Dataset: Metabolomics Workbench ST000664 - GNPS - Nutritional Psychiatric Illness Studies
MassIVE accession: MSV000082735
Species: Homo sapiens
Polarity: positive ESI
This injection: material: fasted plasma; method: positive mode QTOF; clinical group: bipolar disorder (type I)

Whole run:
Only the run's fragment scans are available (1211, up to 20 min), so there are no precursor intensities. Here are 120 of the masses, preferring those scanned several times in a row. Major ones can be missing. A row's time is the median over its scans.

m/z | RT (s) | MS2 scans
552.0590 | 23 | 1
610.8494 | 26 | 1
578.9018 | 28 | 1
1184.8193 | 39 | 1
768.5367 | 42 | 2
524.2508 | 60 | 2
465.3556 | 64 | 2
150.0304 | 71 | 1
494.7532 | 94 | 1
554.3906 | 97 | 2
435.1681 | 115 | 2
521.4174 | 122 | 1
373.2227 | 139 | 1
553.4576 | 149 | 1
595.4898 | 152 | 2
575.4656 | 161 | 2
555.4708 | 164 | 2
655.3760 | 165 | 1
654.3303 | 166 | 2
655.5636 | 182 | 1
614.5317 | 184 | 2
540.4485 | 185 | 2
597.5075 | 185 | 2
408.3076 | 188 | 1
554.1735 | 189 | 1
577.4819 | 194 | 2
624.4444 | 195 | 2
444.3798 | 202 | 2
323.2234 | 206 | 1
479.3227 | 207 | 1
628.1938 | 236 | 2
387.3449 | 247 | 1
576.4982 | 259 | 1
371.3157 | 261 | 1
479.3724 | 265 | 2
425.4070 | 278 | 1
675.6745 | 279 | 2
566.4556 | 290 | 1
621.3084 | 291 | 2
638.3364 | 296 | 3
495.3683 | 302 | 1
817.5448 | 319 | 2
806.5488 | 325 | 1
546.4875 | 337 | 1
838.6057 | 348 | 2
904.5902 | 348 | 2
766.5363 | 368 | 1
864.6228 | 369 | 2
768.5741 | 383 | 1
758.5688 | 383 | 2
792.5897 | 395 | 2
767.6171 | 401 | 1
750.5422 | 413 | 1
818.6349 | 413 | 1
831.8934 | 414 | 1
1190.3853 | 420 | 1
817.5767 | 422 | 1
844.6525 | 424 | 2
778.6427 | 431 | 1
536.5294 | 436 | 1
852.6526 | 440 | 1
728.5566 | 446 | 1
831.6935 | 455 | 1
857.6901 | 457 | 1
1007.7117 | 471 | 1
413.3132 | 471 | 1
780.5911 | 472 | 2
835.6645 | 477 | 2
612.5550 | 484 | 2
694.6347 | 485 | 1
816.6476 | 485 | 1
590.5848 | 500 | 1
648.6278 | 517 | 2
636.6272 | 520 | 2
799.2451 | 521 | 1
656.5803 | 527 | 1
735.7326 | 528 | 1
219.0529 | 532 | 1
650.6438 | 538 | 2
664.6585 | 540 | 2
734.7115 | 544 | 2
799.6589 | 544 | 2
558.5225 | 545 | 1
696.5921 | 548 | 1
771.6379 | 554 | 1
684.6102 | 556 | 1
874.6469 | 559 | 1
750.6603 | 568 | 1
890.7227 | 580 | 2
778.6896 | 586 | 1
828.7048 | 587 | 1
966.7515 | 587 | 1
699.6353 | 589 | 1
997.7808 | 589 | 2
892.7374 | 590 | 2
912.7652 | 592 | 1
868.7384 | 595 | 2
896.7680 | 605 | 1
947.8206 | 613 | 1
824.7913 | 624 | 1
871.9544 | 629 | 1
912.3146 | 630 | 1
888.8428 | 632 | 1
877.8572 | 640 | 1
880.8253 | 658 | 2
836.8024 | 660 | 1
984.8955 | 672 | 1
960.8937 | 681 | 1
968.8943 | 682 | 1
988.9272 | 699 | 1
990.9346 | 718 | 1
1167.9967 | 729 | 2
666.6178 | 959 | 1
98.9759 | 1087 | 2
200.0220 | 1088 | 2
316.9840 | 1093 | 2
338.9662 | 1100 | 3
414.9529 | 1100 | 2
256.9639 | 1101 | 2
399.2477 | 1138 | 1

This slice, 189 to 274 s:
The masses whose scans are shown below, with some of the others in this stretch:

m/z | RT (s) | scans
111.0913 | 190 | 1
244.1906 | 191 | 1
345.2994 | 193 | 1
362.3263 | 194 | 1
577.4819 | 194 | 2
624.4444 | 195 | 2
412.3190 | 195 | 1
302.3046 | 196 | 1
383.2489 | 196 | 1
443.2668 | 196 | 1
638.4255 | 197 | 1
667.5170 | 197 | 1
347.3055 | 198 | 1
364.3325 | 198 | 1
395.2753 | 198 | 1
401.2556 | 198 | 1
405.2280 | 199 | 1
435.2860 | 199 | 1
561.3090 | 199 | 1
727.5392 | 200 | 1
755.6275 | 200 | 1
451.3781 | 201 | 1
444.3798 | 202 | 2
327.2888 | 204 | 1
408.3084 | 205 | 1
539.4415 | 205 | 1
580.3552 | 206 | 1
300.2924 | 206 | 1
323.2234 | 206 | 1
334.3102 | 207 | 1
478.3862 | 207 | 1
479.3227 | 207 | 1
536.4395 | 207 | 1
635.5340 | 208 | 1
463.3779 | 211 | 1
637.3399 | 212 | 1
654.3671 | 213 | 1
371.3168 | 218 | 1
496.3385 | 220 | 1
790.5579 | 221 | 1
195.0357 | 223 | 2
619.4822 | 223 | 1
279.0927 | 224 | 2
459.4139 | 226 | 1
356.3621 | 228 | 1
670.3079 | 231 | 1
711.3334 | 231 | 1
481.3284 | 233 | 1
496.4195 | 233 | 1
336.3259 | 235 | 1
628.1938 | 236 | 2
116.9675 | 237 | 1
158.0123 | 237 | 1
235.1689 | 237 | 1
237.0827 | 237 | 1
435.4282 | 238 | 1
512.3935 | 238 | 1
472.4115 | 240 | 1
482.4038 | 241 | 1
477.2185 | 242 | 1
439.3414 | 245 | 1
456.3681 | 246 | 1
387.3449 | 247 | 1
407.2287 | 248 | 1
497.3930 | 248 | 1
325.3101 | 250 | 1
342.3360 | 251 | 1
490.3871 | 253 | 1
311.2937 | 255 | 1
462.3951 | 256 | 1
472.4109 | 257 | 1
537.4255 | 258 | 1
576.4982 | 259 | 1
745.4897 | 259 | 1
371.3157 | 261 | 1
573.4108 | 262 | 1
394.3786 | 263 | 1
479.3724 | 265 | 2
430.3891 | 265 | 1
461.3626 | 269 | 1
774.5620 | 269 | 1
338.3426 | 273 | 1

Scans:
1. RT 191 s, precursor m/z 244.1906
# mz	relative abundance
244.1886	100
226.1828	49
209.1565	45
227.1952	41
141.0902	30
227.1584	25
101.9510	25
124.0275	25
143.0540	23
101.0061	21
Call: No confident formula. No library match.

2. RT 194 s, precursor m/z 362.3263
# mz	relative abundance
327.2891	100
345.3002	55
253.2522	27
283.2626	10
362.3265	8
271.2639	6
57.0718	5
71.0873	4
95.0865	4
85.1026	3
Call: Probably MG 17:0, C20H40O4, as [M+NH4]+. Estimated probability 0.83.
Peak formulas, by exact mass: 362.3265: C20H44NO4+ (precursor) | 345.3002: C20H41O4+ | 327.2891: C20H39O3+ | 283.2626: C18H35O2+ | 271.2639: C17H35O2+ | 253.2522: C17H33O+ | 95.0865: C7H11+

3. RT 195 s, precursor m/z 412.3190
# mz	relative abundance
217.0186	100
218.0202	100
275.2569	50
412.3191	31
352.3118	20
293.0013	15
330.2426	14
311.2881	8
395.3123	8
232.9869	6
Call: No confident formula. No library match.

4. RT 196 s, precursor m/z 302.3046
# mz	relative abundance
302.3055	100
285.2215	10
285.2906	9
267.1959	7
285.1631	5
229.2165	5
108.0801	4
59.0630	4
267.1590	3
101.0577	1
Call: Tentative composition C18H40NO2+.

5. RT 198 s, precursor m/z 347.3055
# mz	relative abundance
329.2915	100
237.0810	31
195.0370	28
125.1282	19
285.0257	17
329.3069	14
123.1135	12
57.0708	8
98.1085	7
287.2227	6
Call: Tentative composition C20H44O2P+. This scan alone may not settle the call.

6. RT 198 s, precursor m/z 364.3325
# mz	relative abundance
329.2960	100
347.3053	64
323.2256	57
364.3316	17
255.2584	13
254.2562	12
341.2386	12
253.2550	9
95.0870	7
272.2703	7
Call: Tentative composition C20H47NO2P+. Another ion of the same compound would help confirm this.

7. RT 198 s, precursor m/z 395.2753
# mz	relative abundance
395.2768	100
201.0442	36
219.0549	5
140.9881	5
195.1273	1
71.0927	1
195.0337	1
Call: Ion formula C21H40NaO5+; adduct and structure open. Another ion of the same compound would help confirm this.

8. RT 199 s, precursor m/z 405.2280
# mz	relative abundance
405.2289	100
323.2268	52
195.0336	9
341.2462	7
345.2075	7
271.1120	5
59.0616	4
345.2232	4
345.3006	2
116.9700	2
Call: Neutral losses: C2H4O2 to 345.2075. By mass alone: 59.0616 C2H7N2+. No confident formula. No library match.

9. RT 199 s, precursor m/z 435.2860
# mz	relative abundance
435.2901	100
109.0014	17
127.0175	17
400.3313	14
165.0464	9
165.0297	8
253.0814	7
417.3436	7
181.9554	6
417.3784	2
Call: Tentative composition C22H44O6P+. Another ion of the same compound would help confirm this.

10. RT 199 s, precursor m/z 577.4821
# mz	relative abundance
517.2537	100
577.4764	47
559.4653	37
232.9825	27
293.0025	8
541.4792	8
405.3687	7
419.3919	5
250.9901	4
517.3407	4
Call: Tentative composition C36H65O5+. This scan alone may not settle the call. Some main peaks are unassigned, so the spectrum may be mixed.

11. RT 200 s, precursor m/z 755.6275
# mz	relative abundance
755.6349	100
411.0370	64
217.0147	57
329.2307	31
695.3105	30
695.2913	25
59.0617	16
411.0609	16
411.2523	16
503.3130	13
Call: Formula candidates: C43H89NaO6P+, score 0.09. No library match.

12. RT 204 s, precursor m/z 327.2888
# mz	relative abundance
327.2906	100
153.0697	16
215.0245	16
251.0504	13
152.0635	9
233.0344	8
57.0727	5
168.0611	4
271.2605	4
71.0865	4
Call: Tentative composition C20H39O3+. Another ion of the same compound would help confirm this.

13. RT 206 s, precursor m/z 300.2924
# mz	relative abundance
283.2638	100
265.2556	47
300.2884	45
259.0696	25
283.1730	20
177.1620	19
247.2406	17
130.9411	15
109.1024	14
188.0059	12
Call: Neutral losses: H2O + NH3 to 265.2556. No confident formula. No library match.

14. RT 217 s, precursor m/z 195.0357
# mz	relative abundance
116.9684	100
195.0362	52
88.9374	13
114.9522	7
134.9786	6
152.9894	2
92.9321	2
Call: Likely inorganic or metal-containing ion. Estimated probability 0.80.

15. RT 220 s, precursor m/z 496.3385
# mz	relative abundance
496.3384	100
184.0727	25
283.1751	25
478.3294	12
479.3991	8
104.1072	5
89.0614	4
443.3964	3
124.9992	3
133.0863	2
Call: LPC 16:0, C24H50NO7P, [M+H]+; lysophosphatidylcholine by its class-specific fragments.
Peak formulas, by exact mass: 496.3384: C24H51NO7P+ (precursor) | 478.3294: C24H49NO6P+ | 184.0727: C5H15NO4P+ | 124.9992: C2H6O4P+ | 104.1072: C5H14NO+

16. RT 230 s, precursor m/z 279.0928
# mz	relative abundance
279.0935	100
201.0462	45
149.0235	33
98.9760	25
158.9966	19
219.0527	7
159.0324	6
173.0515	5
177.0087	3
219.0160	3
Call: Triphenylphosphine oxide, O=P(c1ccccc1)(c1ccccc1)c1ccccc1 or a close isomer (C18H15OP, [M+H]+).

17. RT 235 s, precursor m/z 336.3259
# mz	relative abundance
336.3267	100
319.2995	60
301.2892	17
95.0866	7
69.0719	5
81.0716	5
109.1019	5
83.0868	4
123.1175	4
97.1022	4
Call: Ion formula C22H42NO+; adduct and structure open. Estimated probability 0.99.
Peak formulas, by exact mass: 336.3267: C22H42NO+ (precursor) | 319.2995: C22H39O+ | 301.2892: C22H37+ | 123.1175: C9H15+ | 109.1019: C8H13+ | 97.1022: C7H13+ | 95.0866: C7H11+

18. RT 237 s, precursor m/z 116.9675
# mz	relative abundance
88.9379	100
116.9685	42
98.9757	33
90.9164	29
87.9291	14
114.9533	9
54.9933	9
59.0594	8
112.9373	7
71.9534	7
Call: Likely inorganic or metal-containing ion. Estimated probability 0.80.

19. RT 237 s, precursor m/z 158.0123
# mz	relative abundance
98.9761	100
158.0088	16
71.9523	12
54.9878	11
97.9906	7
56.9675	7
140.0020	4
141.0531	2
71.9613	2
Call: Likely inorganic or metal-containing ion. Estimated probability 0.80.

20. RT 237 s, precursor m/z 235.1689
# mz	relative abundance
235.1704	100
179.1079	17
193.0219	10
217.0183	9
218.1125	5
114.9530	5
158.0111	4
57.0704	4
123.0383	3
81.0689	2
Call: [M+H]+ of C15H22O2; a weak lead is 3,5-Ditert-butyl-4-hydroxybenzaldehyde, CC(C)(C)c1cc(C=O)cc(C(C)(C)C)c1O or something close to it.

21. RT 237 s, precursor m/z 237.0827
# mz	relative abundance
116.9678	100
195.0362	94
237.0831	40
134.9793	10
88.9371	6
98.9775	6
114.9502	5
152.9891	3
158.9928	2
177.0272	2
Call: Likely inorganic or metal-containing ion. Estimated probability 0.93.

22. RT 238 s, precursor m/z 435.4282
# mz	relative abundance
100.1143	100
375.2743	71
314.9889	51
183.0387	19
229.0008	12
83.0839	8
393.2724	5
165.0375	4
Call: Tentative composition C28H55N2O+. This scan alone may not settle the call.

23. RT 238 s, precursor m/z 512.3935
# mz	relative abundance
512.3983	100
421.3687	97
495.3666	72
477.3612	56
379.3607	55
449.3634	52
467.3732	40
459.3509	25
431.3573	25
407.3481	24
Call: Likely formula C29H50O6 ([M+NH4]+, ion C29H54NO6+). Estimated probability 0.85.
Peak formulas, by exact mass: 512.3983: C29H54NO6+ (precursor) | 495.3666: C29H51O6+ | 477.3612: C29H49O5+ | 467.3732: C28H51O5+ | 449.3634: C28H49O4+ | 421.3687: C27H49O3+

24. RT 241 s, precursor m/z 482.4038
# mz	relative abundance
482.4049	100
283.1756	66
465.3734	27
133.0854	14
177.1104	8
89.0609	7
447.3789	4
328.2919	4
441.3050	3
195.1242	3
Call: Likely formula C25H52O7 ([M+NH4]+, ion C25H56NO7+). This scan alone may not settle the call. Estimated probability 0.89.
Peak formulas, by exact mass: 482.4049: C25H56NO7+ (precursor) | 283.1756: C12H27O7+ | 195.1242: C8H19O5+
Chance of each structure for C25H52O7 [M+NH4]+: CCCCCCCCCCCCCOCCOCCOCCOCCOCCOCCO (0.21) | CCCCCCCCCCCC(C)OCCOCCOCCOCCOCCOCCO (in silico) (0.07) | not listed (0.72)

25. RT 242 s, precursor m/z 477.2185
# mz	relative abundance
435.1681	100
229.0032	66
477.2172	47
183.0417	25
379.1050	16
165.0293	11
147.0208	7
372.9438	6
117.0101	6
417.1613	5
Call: Tentative composition C22H39O7P2+. Estimated probability 0.74. Likely class: Benzene and substituted derivatives.
Peak formulas, by exact mass: 477.2172: C22H39O7P2+ (precursor) | 435.1681: C19H33O7P2+ | 417.1613: C19H31O6P2+ | 379.1050: C15H25O7P2+ | 229.0032: C5H11O6P2+ | 147.0208: C5H8O3P+

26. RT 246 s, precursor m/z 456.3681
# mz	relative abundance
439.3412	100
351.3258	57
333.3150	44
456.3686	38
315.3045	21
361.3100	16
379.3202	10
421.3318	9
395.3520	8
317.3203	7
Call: Likely formula C26H46O5 ([M+NH4]+, ion C26H50NO5+). Estimated probability 0.99. Likely class: Fatty Acyls.
Peak formulas, by exact mass: 456.3686: C26H50NO5+ (precursor) | 439.3412: C26H47O5+ | 421.3318: C26H45O4+ | 395.3520: C25H47O3+ | 379.3202: C24H43O3+ | 361.3100: C24H41O2+ | 351.3258: C23H43O2+ | 333.3150: C23H41O+ | 317.3203: C23H41+ | 315.3045: C23H39+
Chance of each structure for C26H46O5 [M+NH4]+: CCCCCCCCCCCCCCCCCC=C1CC(CO)(COC(C)=O)OC1=O (0.46) | not listed (0.54)

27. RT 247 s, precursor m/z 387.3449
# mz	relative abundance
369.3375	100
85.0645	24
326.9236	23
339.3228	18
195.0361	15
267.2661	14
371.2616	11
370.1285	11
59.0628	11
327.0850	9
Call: Tentative composition C23H47O4+. This scan alone may not settle the call. Estimated probability 0.73.
Peak formulas, by exact mass: 369.3375: C23H45O3+ | 85.0645: C5H9O+

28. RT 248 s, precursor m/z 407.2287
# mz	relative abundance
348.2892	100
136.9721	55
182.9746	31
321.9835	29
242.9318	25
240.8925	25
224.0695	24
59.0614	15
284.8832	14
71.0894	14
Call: Tentative composition C20H39O4S2+. Some main peaks are unassigned, so the spectrum may be mixed.

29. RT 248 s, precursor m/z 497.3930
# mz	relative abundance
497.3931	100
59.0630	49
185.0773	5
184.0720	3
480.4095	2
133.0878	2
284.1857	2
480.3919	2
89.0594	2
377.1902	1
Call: Ion formula C28H53N2O5+; adduct and structure open. Another ion of the same compound would help confirm this.

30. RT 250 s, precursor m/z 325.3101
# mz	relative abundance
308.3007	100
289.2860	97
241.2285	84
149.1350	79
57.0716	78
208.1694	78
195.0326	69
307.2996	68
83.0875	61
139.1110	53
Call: Neutral losses: H2O to 307.2996. No confident formula. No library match.

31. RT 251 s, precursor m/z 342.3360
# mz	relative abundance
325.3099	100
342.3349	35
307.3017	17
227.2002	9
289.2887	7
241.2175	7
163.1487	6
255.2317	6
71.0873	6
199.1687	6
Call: Ion formula C21H44NO2+; adduct and structure open. Estimated probability 0.98.
Peak formulas, by exact mass: 342.3349: C21H44NO2+ (precursor) | 325.3099: C21H41O2+ | 307.3017: C21H39O+ | 289.2887: C21H37+ | 255.2317: C16H31O2+ | 241.2175: C15H29O2+ | 227.2002: C14H27O2+ | 199.1687: C12H23O2+ | 163.1487: C12H19+
Chance of each structure for C21H40O2 [M+NH4]+: 10-[(1R,2S)-2-octylcyclopropyl]decanoic acid, CCCCCCCCC1CC1CCCCCCCCCC(=O)O (0.11) | CCCCCCC1CC1CCCCCCCCCCCC(=O)O (in silico) (0.05) | not listed (0.84)

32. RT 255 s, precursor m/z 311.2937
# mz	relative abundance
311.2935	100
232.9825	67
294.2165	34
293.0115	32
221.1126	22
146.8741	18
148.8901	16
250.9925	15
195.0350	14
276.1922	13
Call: Tentative composition C20H39O2+. Some main peaks are unassigned, so the spectrum may be mixed.

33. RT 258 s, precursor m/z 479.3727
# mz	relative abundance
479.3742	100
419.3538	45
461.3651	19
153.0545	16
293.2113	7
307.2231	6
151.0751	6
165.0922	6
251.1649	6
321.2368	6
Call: Likely formula C29H50O5 ([M+H]+, ion C29H51O5+). Estimated probability 0.82.
Peak formulas, by exact mass: 479.3742: C29H51O5+ (precursor) | 461.3651: C29H49O4+ | 419.3538: C27H47O3+ | 293.2113: C18H29O3+ | 251.1649: C15H23O3+ | 165.0922: C10H13O2+ | 153.0545: C8H9O3+ | 151.0751: C9H11O2+

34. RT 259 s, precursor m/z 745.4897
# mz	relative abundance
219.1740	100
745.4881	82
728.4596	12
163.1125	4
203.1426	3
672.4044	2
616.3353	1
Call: [M+NH4]+ of C44H61N3O6; best candidate, uncertain: CC(C)(C)c1cc(Cn2c(=O)n(Cc3cc(C(C)(C)C)c(O)c(C(C)(C)C)c3)c(=O)n(Cc3cc(C(C)(C)C)c(O)c(C(C)(C)C)c3)c2=O)ccc1O. Estimated probability 0.67. Likely class: Benzene and substituted derivatives.
Peak formulas, by exact mass: 745.4881: C44H65N4O6+ (precursor) | 728.4596: C44H62N3O6+ | 219.1740: C15H23O+ | 163.1125: C11H15O+
Chance of each structure for C44H61N3O6 [M+NH4]+: CC(C)(C)c1cc(Cn2c(=O)n(Cc3cc(C(C)(C)C)c(O)c(C(C)(C)C)c3)c(=O)n(Cc3cc(C(C)(C)C)c(O)c(C(C)(C)C)c3)c2=O)ccc1O (0.67) | not listed (0.33)

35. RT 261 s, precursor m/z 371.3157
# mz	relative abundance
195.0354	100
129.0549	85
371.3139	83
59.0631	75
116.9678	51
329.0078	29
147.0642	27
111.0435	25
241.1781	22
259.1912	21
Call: Ion formula C22H43O4+; adduct and structure open. This scan alone may not settle the call.

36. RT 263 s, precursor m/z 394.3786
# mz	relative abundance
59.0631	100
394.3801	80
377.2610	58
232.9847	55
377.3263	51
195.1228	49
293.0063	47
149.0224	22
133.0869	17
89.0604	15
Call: By mass alone: 133.0869 C6H13O3+, 89.0604 C4H9O2+. No confident formula. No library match.

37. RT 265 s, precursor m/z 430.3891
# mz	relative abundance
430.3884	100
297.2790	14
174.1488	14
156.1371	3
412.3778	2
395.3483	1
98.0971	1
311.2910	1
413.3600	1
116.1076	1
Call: Likely formula C25H51NO4 ([M+H]+, ion C25H52NO4+). Estimated probability 0.97. Likely class: Fatty Acyls.
Peak formulas, by exact mass: 430.3884: C25H52NO4+ (precursor) | 412.3778: C25H50NO3+ | 297.2790: C19H37O2+ | 174.1488: C9H20NO2+ | 116.1076: C6H14NO+ | 98.0971: C6H12N+
Chance of each structure for C25H51NO4 [M+H]+: CCCCCCCCCCCCCCCC(=O)OC(C)CN(CC(C)O)CC(C)O (in silico) (0.17) | not listed (0.83)

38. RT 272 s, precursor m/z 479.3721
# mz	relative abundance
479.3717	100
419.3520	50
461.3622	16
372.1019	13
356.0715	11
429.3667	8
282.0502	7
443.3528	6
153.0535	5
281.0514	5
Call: Likely formula C29H50O5 ([M+H]+, ion C29H51O5+). Estimated probability 0.74.
Peak formulas, by exact mass: 479.3717: C29H51O5+ (precursor) | 461.3622: C29H49O4+ | 443.3528: C29H47O3+ | 419.3520: C27H47O3+

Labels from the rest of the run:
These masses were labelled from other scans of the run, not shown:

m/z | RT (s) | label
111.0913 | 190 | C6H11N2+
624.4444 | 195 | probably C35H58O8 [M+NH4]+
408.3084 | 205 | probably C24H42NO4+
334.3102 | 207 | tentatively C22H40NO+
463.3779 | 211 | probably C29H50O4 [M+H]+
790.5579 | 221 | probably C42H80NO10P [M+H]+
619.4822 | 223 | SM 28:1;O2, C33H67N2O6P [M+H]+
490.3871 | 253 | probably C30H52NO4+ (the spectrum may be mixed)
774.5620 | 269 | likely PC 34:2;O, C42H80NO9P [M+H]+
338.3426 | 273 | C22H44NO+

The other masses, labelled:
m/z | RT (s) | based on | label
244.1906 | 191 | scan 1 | unassigned
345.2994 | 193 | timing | probably [M+H]+ of the molecule that gives 362.3263 (likely MG 17:0)
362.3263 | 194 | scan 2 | likely MG 17:0, C20H40O4 [M+NH4]+
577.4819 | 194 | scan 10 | tentatively C36H65O5+ (the spectrum may be mixed)
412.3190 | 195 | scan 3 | unassigned
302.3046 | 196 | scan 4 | tentatively C18H40NO2+
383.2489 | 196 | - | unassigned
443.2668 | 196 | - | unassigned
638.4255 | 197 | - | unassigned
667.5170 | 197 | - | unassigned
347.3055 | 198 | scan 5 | tentatively C20H44O2P+
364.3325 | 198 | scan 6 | tentatively C20H47NO2P+
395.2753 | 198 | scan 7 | probably C21H40NaO5+
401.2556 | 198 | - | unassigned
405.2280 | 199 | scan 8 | unassigned
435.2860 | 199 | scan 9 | tentatively C22H44O6P+
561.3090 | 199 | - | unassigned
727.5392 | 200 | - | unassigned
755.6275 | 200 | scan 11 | unassigned
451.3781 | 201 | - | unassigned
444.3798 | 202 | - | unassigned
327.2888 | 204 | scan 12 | tentatively C20H39O3+
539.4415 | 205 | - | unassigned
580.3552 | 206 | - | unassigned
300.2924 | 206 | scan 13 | unassigned
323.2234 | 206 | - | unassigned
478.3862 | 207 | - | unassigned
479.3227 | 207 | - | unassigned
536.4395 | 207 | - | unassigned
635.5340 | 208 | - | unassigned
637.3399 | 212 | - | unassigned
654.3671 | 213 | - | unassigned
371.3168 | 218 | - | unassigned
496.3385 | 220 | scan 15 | LPC 16:0, C24H50NO7P [M+H]+
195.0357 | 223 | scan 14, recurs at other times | probably an inorganic or metal-containing ion (perhaps background, or a peak's tail)
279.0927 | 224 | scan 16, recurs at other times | likely Triphenylphosphine oxide or an isomer, C18H15OP [M+H]+, usually a lab contaminant (perhaps background, or a peak's tail)
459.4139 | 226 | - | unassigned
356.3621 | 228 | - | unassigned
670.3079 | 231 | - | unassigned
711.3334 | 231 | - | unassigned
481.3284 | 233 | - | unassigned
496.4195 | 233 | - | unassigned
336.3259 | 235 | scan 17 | C22H42NO+
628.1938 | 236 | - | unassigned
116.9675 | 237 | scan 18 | probably an inorganic or metal-containing ion
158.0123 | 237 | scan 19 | probably an inorganic or metal-containing ion
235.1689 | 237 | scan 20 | tentatively 3,5-Ditert-butyl-4-hydroxybenzaldehyde or an isomer, C15H22O2 [M+H]+, usually a lab contaminant
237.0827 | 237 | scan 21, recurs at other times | probably an inorganic or metal-containing ion (perhaps background, or a peak's tail)
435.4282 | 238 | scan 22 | tentatively C28H55N2O+
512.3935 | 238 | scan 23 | probably C29H50O6 [M+NH4]+
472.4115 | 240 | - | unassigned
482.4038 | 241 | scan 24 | probably C25H52O7 [M+NH4]+
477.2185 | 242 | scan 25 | tentatively C22H39O7P2+
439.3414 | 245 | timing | probably [M+H]+ of the molecule that gives 456.3681 (C26H46O5)
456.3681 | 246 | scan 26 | probably C26H46O5 [M+NH4]+
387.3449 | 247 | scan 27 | tentatively C23H47O4+
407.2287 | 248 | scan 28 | tentatively C20H39O4S2+ (the spectrum may be mixed)
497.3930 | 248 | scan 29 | probably C28H53N2O5+
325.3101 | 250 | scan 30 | unassigned
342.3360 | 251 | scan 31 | C21H44NO2+
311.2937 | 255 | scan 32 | tentatively C20H39O2+ (the spectrum may be mixed)
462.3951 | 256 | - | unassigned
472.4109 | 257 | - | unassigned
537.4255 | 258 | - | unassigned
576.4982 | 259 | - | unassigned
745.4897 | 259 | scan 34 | tentatively CC(C)(C)c1cc(Cn2c(=O)n(Cc3cc(C(C)(C)C)c(O)c(C(C)(C)C)c3)c(=O)n(Cc3cc(C(C)(C)C)c(O)c(C(C)(C)C)c3)c2=O)ccc1O, C44H61N3O6 [M+NH4]+, usually a lab contaminant
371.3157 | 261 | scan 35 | probably C22H43O4+
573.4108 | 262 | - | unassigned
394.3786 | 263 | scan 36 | unassigned
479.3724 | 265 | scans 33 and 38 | probably C29H50O5 [M+H]+
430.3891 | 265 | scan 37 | probably C25H51NO4 [M+H]+
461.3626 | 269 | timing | probably [M+H-H2O]+ of the molecule that gives 479.3724 (C29H50O5)

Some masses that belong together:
- At 194 s, 2 masses probably come from one molecule, likely MG 17:0 (C20H40O4): 362.3263 [M+NH4]+ and 345.2994 [M+H]+.
- At 246 s, 2 masses probably come from one molecule, C26H46O5: 456.3681 [M+NH4]+ and 439.3414 [M+H]+.
- At 265 s, 2 masses probably come from one molecule, C29H50O5: 479.3724 [M+H]+ and 461.3626 [M+H-H2O]+.